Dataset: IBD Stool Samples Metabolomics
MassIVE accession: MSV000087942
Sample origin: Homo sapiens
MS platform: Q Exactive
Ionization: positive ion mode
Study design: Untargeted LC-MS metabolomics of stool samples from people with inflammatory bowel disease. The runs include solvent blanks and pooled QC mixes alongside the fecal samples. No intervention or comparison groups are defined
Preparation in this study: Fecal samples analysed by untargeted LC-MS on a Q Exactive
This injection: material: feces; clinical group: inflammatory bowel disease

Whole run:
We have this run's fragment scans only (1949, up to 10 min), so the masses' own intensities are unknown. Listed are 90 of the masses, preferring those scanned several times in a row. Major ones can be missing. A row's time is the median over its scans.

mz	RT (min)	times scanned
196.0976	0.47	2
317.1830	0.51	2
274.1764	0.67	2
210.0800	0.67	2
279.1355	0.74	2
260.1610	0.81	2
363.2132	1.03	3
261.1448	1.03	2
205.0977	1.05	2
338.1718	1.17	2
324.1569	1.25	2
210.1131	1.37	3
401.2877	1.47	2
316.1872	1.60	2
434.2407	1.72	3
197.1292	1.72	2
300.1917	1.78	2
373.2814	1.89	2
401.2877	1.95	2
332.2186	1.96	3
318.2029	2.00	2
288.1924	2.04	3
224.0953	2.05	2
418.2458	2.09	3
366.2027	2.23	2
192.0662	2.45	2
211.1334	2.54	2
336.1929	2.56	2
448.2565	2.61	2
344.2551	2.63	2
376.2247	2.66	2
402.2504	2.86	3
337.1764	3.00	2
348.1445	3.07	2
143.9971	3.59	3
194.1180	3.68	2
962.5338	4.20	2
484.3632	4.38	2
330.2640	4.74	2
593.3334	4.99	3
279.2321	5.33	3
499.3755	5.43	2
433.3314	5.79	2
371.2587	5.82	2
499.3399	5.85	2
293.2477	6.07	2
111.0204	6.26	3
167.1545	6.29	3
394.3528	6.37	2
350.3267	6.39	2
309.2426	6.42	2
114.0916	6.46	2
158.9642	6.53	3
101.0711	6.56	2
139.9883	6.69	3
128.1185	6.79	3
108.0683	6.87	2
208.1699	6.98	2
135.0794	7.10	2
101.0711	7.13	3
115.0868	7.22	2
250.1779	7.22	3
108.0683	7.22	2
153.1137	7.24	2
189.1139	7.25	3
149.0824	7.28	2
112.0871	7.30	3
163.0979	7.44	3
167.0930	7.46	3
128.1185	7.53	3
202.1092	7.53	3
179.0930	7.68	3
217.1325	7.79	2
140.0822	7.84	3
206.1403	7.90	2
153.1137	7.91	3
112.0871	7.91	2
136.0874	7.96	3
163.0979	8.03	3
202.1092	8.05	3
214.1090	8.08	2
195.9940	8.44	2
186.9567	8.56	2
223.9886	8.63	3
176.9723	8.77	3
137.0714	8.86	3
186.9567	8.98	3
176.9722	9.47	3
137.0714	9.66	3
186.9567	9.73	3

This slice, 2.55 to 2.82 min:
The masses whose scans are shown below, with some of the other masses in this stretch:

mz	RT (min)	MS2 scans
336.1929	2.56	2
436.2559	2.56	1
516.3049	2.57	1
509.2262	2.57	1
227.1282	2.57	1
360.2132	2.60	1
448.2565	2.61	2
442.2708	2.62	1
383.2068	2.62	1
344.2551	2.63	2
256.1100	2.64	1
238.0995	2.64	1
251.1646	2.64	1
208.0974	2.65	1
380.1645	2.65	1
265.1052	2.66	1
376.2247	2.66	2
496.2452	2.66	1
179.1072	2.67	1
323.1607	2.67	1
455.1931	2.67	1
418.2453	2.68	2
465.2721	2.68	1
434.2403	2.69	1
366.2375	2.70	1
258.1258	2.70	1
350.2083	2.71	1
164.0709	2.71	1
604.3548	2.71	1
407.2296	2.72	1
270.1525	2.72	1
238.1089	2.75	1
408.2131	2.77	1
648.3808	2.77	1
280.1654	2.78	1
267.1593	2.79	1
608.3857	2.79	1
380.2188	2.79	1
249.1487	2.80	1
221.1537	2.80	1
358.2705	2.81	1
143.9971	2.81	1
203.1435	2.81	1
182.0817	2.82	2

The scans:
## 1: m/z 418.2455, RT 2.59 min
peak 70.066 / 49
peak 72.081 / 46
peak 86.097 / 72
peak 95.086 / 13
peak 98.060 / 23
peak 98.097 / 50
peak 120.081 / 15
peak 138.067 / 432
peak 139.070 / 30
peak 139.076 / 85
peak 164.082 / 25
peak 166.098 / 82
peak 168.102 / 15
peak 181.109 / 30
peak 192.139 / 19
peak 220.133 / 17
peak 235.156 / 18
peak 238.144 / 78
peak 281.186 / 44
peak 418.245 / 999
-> Likely formula C21H31N5O4 ([M+H]+, ion C21H32N5O4+). Estimated probability 0.98. Likely class: Diazinanes.
Candidates for C21H31N5O4 [M+H]+, with the chance of each: O=C1CC2(CCCC2)C(O)C(=O)N1CCCCN1CCN(c2ncc(O)cn2)CC1, p=0.39; O=C1CC2(CCCC2)C(C(=O)NCCCCN2CCN(c3ncc(O)cn3)CC2)O1 (in silico), p=0.07; none of these, p=0.54
Annotated peaks: 418.245 C21H32N5O4+ precursor; 281.186 C15H25N2O3+ (C6H7N3O lost); 238.144 C13H20NO3+ (C8H12N4O lost); 235.156 C12H19N4O+ (C9H13NO3 lost); 220.133 C13H18NO2+ (C8H14N4O2 lost); 192.139 C12H18NO+; 181.109 C8H13N4O+; 166.098 C8H12N3O+; 164.082 C8H10N3O+; 139.076 C8H11O2+; 138.067 C6H8N3O+; 98.097 C6H12N+; 98.060 C5H8NO+; 86.097 C5H12N+; 72.081 C4H10N+; 70.066 C4H8N+

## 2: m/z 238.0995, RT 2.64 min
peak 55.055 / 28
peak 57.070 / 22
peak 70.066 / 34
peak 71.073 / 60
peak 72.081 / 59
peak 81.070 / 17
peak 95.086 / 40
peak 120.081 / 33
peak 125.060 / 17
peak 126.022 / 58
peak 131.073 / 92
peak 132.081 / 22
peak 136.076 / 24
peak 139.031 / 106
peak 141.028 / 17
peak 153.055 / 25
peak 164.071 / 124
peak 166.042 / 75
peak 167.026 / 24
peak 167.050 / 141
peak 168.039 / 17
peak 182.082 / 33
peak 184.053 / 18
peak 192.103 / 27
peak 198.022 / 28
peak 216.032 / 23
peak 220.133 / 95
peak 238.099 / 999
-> Ion formula C13H17ClNO+; adduct and structure open. Estimated probability 0.99.
Annotated peaks: 238.099 C13H17ClNO+ precursor; 184.053 C9H11ClNO+ (C4H6 lost); 167.050 C9H10ClN+•; 167.026 C9H8ClO+ (C4H9N lost); 166.042 C9H9ClN+ (C4H8O lost); 139.031 C8H8Cl+ (C5H9NO lost); 136.076 C8H10NO+ (C5H7Cl lost); 132.081 C9H10N+ (C4H7ClO lost); 131.073 C9H9N+•; 120.081 C8H10N+ (C5H7ClO lost); 95.086 C7H11+ (C6H6ClNO lost); 81.070 C6H9+ (C7H8ClNO lost); 72.081 C4H10N+ (C9H7ClO lost); 70.066 C4H8N+ (C9H9ClO lost); 57.070 C4H9+ (C9H8ClNO lost); 55.055 C4H7+ (C9H10ClNO lost)

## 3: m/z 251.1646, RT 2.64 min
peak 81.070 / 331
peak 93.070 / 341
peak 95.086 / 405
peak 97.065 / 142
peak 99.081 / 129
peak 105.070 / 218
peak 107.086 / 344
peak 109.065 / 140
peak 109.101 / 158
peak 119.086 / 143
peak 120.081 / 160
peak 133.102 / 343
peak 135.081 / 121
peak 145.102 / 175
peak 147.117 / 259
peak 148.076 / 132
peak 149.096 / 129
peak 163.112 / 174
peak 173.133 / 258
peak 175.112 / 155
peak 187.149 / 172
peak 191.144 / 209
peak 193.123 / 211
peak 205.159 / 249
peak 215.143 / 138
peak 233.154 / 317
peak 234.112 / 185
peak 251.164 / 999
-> Losses from the precursor: H2O to 233.154, CH2O2 to 205.159, C2H4O2 to 191.144, CH2O2 + H2O to 187.149. Small ions: 173.133 C13H17+, 163.112 C11H15O+, 149.096 C10H13O+, 147.117 C11H15+, 145.102 C11H13+, 135.081 C9H11O+, 133.102 C10H13+, 119.086 C9H11+, 109.101 C8H13+, 109.065 C7H9O+, 107.086 C8H11+, 105.070 C8H9+, 99.081 C6H11O+, 97.065 C6H9O+, 95.086 C7H11+, 93.070 C7H9+, 81.070 C6H9+.

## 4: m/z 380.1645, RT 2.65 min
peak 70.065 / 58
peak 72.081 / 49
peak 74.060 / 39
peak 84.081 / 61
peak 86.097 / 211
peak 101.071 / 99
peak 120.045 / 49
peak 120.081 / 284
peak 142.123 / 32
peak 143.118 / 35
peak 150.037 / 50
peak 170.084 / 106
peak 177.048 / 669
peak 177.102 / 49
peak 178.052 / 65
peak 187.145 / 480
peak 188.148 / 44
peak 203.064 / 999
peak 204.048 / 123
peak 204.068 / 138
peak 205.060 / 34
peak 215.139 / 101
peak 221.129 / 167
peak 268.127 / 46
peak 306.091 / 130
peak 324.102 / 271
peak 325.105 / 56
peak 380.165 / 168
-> Candidate ion formulas, none certain: C18H26N3O4S+, score 0.67. Top candidate: [M+H]+ of C18H25N3O4S. Under C18H26N3O4S+: fragment formulas: 324.102 C14H18N3O4S+, 306.091 C14H16N3O3S+, 221.129 C12H17N2O2+, 215.139 C10H19N2O3+, 204.048 C11H10NOS+, 203.064 C11H11N2S+, 187.145 C9H19N2O2+, 177.102 C10H13N2O+, 177.048 C9H9N2S+, 150.037 C8H8NS+, 120.081 C8H10N+, 120.045 C7H6NO+, 101.071 C4H9N2O+, 86.097 C5H12N+, 84.081 C5H10N+, 72.081 C4H10N+, 70.065 C4H8N+. Losses from the precursor: C4H8 to 324.102.

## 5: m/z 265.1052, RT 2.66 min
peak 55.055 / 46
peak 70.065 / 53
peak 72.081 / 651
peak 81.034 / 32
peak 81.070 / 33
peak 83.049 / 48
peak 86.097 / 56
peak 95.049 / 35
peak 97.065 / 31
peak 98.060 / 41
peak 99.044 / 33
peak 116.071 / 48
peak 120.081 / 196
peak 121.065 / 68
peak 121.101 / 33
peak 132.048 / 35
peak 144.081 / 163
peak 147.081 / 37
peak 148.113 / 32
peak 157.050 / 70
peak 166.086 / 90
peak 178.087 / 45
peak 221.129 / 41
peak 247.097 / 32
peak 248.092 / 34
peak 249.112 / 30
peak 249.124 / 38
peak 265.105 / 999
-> Small ions: 157.050 C7H9O4+, 144.081 C10H10N+, 121.101 C9H13+, 121.065 C8H9O+, 120.081 C8H10N+, 116.071 C5H10NO2+, 98.060 C5H8NO+, 95.049 C6H7O+, 86.097 C5H12N+, 83.049 C5H7O+, 81.070 C6H9+, 72.081 C4H10N+, 70.065 C4H8N+, 55.055 C4H7+. Often a marker: 120.081 (phenylalanine immonium); isomers are possible.

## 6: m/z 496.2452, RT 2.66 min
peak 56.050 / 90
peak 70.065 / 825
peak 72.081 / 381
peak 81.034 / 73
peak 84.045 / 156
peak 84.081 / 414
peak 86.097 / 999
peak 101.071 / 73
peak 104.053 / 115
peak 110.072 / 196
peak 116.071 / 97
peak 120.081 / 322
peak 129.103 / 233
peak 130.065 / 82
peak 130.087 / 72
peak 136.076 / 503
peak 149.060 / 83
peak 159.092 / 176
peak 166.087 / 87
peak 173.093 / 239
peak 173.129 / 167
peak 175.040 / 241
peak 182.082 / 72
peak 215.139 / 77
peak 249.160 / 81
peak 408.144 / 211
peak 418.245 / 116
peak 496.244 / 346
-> Tentative composition C27H34N3O6+. Estimated probability 0.57.
Candidates for C27H33N3O6 [M+H]+, with the chance of each: COc1c2ccc(c1OC)Oc1cc(ccc1O)C=CC(=O)NCCCNCCCCNC(=O)C=C2, p=0.09; COc1cc2cc(OC)c1C=CC(=O)NCCCCNCCCNC(=O)C=Cc1ccc(O)c(c1)O2, p=0.05; COc1cc2ccc1Oc1cc(cc(OC)c1O)C=CC(=O)NCCCCNCCCNC(=O)C=C2 (in silico), p=0.04; none of these, p=0.82
Annotated peaks: 496.244 C27H34N3O6+ precursor; 408.144 C23H22NO6+ (C4H12N2 lost); 249.160 C14H21N2O2+; 215.139 C10H19N2O3+; 182.082 C9H12NO3+; 175.040 C10H7O3+; 173.129 C8H17N2O2+; 173.093 C7H13N2O3+; 166.087 C9H12NO2+; 159.092 C10H11N2+; 149.060 C9H9O2+; 136.076 C8H10NO+; 130.087 C6H12NO2+; 130.065 C9H8N+; 129.103 C6H13N2O+; 120.081 C8H10N+; 116.071 C5H10NO2+; 110.072 C5H8N3+; 101.071 C4H9N2O+; 86.097 C5H12N+; 84.081 C5H10N+; 84.045 C4H6NO+; 81.034 C5H5O+; 72.081 C4H10N+; 70.065 C4H8N+; 56.050 C3H6N+

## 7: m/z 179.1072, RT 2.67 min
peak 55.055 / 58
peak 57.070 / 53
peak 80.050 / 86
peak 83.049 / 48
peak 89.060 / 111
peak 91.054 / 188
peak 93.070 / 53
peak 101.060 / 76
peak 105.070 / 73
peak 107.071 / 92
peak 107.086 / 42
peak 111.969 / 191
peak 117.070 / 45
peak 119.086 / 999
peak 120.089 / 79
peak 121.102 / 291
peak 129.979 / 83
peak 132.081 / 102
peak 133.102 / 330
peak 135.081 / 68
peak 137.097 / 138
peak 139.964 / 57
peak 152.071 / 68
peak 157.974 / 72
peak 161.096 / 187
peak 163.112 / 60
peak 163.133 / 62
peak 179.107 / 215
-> Likely formula C11H14O2 ([M+H]+, ion C11H15O2+). Estimated probability 0.84.
Annotated peaks: 179.107 C11H15O2+ precursor; 161.096 C11H13O+ (H2O lost); 137.097 C9H13O+ (C2H2O lost); 135.081 C9H11O+ (C2H4O lost); 133.102 C10H13+ (CH2O2 lost); 121.102 C9H13+ (C2H2O2 lost); 119.086 C9H11+ (C2H4O2 lost); 117.070 C9H9+ (C2H6O2 lost); 107.086 C8H11+ (C3H4O2 lost); 105.070 C8H9+ (C3H6O2 lost); 101.060 C5H9O2+ (C6H6 lost); 93.070 C7H9+ (C4H6O2 lost); 91.054 C7H7+ (C4H8O2 lost); 83.049 C5H7O+ (C6H8O lost); 57.070 C4H9+ (C7H6O2 lost); 55.055 C4H7+ (C7H8O2 lost)

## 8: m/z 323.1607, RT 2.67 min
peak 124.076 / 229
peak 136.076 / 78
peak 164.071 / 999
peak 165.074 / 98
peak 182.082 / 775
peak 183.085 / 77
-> Tentative composition C16H23N2O5+. Estimated probability 0.51.
Annotated peaks: 182.082 C9H12NO3+ (C7H11NO2 lost); 164.071 C9H10NO2+ (C7H13NO3 lost); 136.076 C8H10NO+ (C8H13NO4 lost); 124.076 C7H10NO+ (C9H13NO4 lost)

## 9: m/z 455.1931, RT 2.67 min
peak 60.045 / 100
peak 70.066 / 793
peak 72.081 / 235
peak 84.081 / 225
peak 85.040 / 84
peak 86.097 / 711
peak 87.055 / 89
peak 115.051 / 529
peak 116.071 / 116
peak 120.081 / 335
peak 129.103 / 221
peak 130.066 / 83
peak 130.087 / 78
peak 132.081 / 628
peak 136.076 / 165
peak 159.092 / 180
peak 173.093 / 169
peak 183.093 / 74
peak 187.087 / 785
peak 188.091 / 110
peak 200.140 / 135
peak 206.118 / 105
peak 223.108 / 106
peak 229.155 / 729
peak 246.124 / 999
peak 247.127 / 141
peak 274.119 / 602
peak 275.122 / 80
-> Likely formula C23H26N4O6 ([M+H]+, ion C23H27N4O6+). Estimated probability 0.80.
Candidates for C23H26N4O6 [M+H]+, with the chance of each: NC(CO)C(=O)NC(Cc1c[nH]c2ccccc12)C(=O)NC(Cc1ccc(O)cc1)C(=O)O, p=0.26; none of these, p=0.74
Annotated peaks: 274.119 C14H16N3O3+ (C9H11NO3 lost); 246.124 C13H16N3O2+; 229.155 C11H21N2O3+; 223.108 C11H15N2O3+; 206.118 C12H16NO2+; 200.140 C9H18N3O2+; 187.087 C11H11N2O+; 183.093 C12H11N2+; 173.093 C7H13N2O3+; 159.092 C10H11N2+; 136.076 C8H10NO+; 132.081 C9H10N+; 130.087 C6H12NO2+; 130.066 C9H8N+; 129.103 C6H13N2O+; 120.081 C8H10N+; 116.071 C5H10NO2+; 115.051 C4H7N2O2+; 87.055 C3H7N2O+; 86.097 C5H12N+; 85.040 C3H5N2O+; 84.081 C5H10N+; 72.081 C4H10N+; 70.066 C4H8N+; 60.045 C2H6NO+

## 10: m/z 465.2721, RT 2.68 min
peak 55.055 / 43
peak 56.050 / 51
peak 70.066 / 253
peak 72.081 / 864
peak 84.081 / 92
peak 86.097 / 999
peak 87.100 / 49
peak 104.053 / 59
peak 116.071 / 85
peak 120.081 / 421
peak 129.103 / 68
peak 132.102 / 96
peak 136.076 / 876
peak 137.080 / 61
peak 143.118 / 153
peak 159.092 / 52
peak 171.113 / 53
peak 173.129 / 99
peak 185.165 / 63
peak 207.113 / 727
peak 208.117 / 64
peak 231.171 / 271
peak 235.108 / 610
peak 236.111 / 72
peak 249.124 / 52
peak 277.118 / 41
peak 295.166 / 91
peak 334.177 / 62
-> Likely formula C23H36N4O6 ([M+H]+, ion C23H37N4O6+). Estimated probability 0.97.
Annotated peaks: 334.177 C17H24N3O4+ (C6H13NO2 lost); 295.166 C15H23N2O4+ (C8H14N2O2 lost); 277.118 C14H17N2O4+ (C9H20N2O2 lost); 249.124 C13H17N2O3+; 235.108 C12H15N2O3+; 231.171 C11H23N2O3+; 207.113 C11H15N2O2+; 185.165 C10H21N2O+; 173.129 C8H17N2O2+; 171.113 C8H15N2O2+; 159.092 C10H11N2+; 143.118 C7H15N2O+; 136.076 C8H10NO+; 132.102 C6H14NO2+; 129.103 C6H13N2O+; 120.081 C8H10N+; 116.071 C5H10NO2+; 86.097 C5H12N+; 84.081 C5H10N+; 72.081 C4H10N+; 70.066 C4H8N+; 56.050 C3H6N+; 55.055 C4H7+

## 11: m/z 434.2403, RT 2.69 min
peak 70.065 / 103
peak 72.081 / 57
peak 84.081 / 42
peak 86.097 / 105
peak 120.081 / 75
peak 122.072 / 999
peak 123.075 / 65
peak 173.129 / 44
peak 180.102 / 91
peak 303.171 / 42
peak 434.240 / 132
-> Likely formula C21H31N5O5 ([M+H]+, ion C21H32N5O5+). Estimated probability 0.87.
Candidates for C21H31N5O5 [M+H]+, with the chance of each: O=C1C(O)C2(CCCC2O)C(O)C(=O)N1CCCCN1CCN(c2ncccn2)CC1 (in silico), p=0.11; none of these, p=0.89
Annotated peaks: 434.240 C21H32N5O5+ precursor; 303.171 C17H23N2O3+ (C4H9N3O2 lost); 180.102 C10H14NO2+; 173.129 C8H17N2O2+; 122.072 C6H8N3+; 120.081 C8H10N+; 86.097 C5H12N+; 84.081 C5H10N+; 72.081 C4H10N+; 70.065 C4H8N+

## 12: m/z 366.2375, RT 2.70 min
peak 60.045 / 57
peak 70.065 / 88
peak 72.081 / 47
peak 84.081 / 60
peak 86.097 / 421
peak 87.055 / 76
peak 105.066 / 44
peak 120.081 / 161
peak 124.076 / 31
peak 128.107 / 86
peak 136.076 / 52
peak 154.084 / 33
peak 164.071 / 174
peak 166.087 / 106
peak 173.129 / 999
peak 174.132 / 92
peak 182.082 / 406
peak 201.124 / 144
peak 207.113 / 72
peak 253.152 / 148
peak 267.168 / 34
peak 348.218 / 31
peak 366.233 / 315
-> Likely formula C17H33N3O4 ([M+Na]+, ion C17H33N3NaO4+). Estimated probability 0.93.
Annotated peaks: 366.233 C17H33N3NaO4+ precursor; 253.152 C11H22N2NaO3+ (C6H11NO lost); 201.124 C9H17N2O3+ (C8H16NNaO lost); 182.082 C9H12NO3+; 173.129 C8H17N2O2+ (C9H16NNaO2 lost); 166.087 C9H12NO2+; 164.071 C9H10NO2+; 136.076 C8H10NO+; 128.107 C7H14NO+; 120.081 C8H10N+; 105.066 C3H9N2O2+; 87.055 C3H7N2O+; 86.097 C5H12N+; 84.081 C5H10N+; 72.081 C4H10N+; 70.065 C4H8N+; 60.045 C2H6NO+

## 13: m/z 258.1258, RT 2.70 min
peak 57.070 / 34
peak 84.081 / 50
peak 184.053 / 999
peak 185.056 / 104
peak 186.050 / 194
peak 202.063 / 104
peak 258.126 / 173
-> Likely formula C13H20ClNO2 ([M+H]+, ion C13H21ClNO2+). Estimated probability 0.99.
Candidates for C13H20ClNO2 [M+H]+, with the chance of each: CC(NC(C)(C)C)C(O)c1ccc(O)c(Cl)c1, p=0.45; none of these, p=0.55
Annotated peaks: 258.126 C13H21ClNO2+ precursor; 202.063 C9H13ClNO2+ (C4H8 lost); 184.053 C9H11ClNO+ (C4H10O lost); 84.081 C5H10N+ (C8H11ClO2 lost)

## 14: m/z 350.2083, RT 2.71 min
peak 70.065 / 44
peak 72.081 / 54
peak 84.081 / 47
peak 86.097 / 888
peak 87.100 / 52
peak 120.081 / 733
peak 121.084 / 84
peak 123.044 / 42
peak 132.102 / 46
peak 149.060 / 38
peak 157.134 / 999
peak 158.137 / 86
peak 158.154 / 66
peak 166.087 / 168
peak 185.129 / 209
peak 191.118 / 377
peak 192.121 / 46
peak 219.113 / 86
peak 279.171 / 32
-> Likely formula C18H27N3O4 ([M+H]+, ion C18H28N3O4+). Estimated probability 0.96.
Candidates for C18H27N3O4 [M+H]+, with the chance of each: Ala-Phe-Leu, CC(C)CC(NC(=O)C(Cc1ccccc1)NC(=O)C(C)N)C(=O)O, p=0.16; Ala-Phe-Ile, CCC(C)C(NC(=O)C(Cc1ccccc1)NC(=O)C(C)N)C(=O)O, p=0.12; none of these, p=0.72
Annotated peaks: 219.113 C12H15N2O2+ (C6H13NO2 lost); 191.118 C11H15N2O+ (C7H13NO3 lost); 185.129 C9H17N2O2+ (C9H11NO2 lost); 166.087 C9H12NO2+ (C9H16N2O2 lost); 158.154 C9H20NO+ (C9H8N2O3 lost); 157.134 C8H17N2O+ (C10H11NO3 lost); 132.102 C6H14NO2+; 123.044 C7H7O2+; 120.081 C8H10N+; 86.097 C5H12N+; 84.081 C5H10N+; 72.081 C4H10N+; 70.065 C4H8N+

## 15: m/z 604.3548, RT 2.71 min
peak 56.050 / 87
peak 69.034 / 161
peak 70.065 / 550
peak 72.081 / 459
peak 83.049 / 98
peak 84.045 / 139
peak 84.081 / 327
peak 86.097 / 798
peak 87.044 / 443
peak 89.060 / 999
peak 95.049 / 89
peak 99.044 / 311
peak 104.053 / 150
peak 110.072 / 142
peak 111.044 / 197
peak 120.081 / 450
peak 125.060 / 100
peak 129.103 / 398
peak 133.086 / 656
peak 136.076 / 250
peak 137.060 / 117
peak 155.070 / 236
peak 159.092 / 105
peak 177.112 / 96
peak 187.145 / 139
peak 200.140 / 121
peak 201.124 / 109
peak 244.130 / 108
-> Tentative composition C26H54NO14+. Estimated probability 0.81.
Annotated peaks: 177.112 C8H17O4+; 155.070 C8H11O3+; 137.060 C8H9O2+; 133.086 C6H13O3+; 125.060 C7H9O2+; 111.044 C6H7O2+; 99.044 C5H7O2+; 95.049 C6H7O+; 89.060 C4H9O2+; 87.044 C4H7O2+; 83.049 C5H7O+; 69.034 C4H5O+

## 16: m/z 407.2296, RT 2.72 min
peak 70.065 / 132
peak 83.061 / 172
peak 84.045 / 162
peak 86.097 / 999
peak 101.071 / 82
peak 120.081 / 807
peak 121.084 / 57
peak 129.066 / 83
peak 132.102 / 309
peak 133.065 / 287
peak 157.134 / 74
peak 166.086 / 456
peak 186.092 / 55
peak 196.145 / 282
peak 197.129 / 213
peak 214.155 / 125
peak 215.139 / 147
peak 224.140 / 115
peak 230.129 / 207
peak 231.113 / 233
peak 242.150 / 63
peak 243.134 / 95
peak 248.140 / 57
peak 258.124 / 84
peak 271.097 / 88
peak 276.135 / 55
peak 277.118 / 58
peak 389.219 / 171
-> Tentatively Gln-Leu-Phe, CC(C)CC(NC(=O)C(N)CCC(N)=O)C(=O)NC(Cc1ccccc1)C(=O)O or a related isomer (C20H30N4O5, [M+H]+). Estimated probability 0.52. Likely class: Polypeptides.
Annotated peaks: 389.219 C20H29N4O4+ (H2O lost); 277.118 C14H17N2O4+ (C6H14N2O lost); 276.135 C14H18N3O3+ (C6H13NO2 lost); 258.124 C14H16N3O2+ (C6H15NO3 lost); 248.140 C13H18N3O2+ (C7H13NO3 lost); 243.134 C11H19N2O4+ (C9H12N2O lost); 242.150 C11H20N3O3+ (C9H11NO2 lost); 231.113 C13H15N2O2+ (C7H16N2O3 lost); 230.129 C13H16N3O+ (C7H15NO4 lost); 224.140 C11H18N3O2+ (C9H13NO3 lost); 215.139 C10H19N2O3+ (C10H12N2O2 lost); 214.155 C10H20N3O2+ (C10H11NO3 lost); 197.129 C10H17N2O2+; 196.145 C10H18N3O+; 186.092 C12H12NO+; 166.086 C9H12NO2+; 157.134 C8H17N2O+; 133.065 C9H9O+; 132.102 C6H14NO2+; 129.066 C5H9N2O2+; 120.081 C8H10N+; 101.071 C4H9N2O+; 86.097 C5H12N+; 84.045 C4H6NO+; 83.061 C4H7N2+; 70.065 C4H8N+

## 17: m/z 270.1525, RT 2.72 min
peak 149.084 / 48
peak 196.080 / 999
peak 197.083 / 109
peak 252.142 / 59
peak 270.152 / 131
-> Likely formula C14H23NO2S ([M+H]+, ion C14H24NO2S+). Estimated probability 1.00.
Candidates for C14H23NO2S [M+H]+, with the chance of each: CSc1cc(C(O)C(C)NC(C)(C)C)ccc1O (in silico), p=0.13; none of these, p=0.87
Annotated peaks: 270.152 C14H24NO2S+ precursor; 252.142 C14H22NOS+ (H2O lost); 196.080 C10H14NOS+ (C4H10O lost)

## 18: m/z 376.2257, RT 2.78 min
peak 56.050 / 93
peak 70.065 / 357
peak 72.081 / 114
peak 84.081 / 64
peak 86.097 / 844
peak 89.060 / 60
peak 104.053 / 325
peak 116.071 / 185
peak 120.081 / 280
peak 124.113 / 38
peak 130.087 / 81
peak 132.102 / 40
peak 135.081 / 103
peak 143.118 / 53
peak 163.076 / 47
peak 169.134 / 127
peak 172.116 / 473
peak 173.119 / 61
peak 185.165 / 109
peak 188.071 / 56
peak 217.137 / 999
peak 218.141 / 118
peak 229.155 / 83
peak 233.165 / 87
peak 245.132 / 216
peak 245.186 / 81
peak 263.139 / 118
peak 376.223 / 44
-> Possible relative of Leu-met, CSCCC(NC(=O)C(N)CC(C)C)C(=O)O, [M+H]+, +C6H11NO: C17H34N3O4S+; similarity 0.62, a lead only. Small ions: 169.134 C9H17N2O+, 143.118 C7H15N2O+, 135.081 C9H11O+, 130.087 C6H12NO2+, 120.081 C8H10N+, 116.071 C5H10NO2+, 89.060 C4H9O2+, 86.097 C5H12N+, 84.081 C5H10N+, 72.081 C4H10N+, 70.065 C4H8N+, 56.050 C3H6N+. Often a marker: 120.081 (phenylalanine immonium), 86.097 (leucine or isoleucine immonium), 70.065 (proline immonium); isomers are possible.

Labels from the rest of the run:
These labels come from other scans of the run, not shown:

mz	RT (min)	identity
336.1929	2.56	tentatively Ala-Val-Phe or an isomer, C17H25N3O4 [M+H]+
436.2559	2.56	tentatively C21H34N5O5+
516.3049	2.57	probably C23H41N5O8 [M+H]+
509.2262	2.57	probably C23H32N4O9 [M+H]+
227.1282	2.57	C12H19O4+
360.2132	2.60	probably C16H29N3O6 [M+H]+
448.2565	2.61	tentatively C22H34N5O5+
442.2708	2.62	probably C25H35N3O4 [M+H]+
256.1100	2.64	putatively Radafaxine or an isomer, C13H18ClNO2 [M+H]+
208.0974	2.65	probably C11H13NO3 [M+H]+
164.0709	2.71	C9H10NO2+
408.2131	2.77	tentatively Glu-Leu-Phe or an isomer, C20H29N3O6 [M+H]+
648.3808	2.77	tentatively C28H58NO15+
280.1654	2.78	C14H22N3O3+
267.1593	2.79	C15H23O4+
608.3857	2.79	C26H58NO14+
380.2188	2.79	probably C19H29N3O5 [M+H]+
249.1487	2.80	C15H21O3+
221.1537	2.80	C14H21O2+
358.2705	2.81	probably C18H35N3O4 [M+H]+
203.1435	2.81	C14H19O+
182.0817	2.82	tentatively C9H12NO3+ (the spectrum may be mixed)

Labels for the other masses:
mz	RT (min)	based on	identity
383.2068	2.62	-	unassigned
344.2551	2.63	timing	probably [M+H]+ of the molecule that gives 366.2375 (C17H33N3O4)
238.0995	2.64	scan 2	C13H17ClNO+
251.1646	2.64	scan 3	unassigned
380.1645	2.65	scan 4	unassigned
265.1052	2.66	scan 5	unassigned
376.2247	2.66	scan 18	unassigned
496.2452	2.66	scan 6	tentatively C27H34N3O6+
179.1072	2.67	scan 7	probably C11H14O2 [M+H]+
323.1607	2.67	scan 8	tentatively C16H23N2O5+
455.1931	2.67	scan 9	probably C23H26N4O6 [M+H]+
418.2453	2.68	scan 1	probably C21H31N5O4 [M+H]+
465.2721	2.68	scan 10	probably C23H36N4O6 [M+H]+
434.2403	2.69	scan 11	probably C21H31N5O5 [M+H]+
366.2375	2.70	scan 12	probably C17H33N3O4 [M+Na]+
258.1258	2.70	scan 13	probably C13H20ClNO2 [M+H]+
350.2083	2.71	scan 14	probably C18H27N3O4 [M+H]+
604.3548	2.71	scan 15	tentatively C26H54NO14+
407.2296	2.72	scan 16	tentatively Gln-Leu-Phe or an isomer, C20H30N4O5 [M+H]+
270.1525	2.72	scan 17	probably C14H23NO2S [M+H]+
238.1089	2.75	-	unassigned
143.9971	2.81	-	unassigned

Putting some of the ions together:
- At 2.70 min, 2 masses probably come from one molecule, C17H33N3O4: 366.2375 [M+Na]+ and 344.2551 [M+H]+.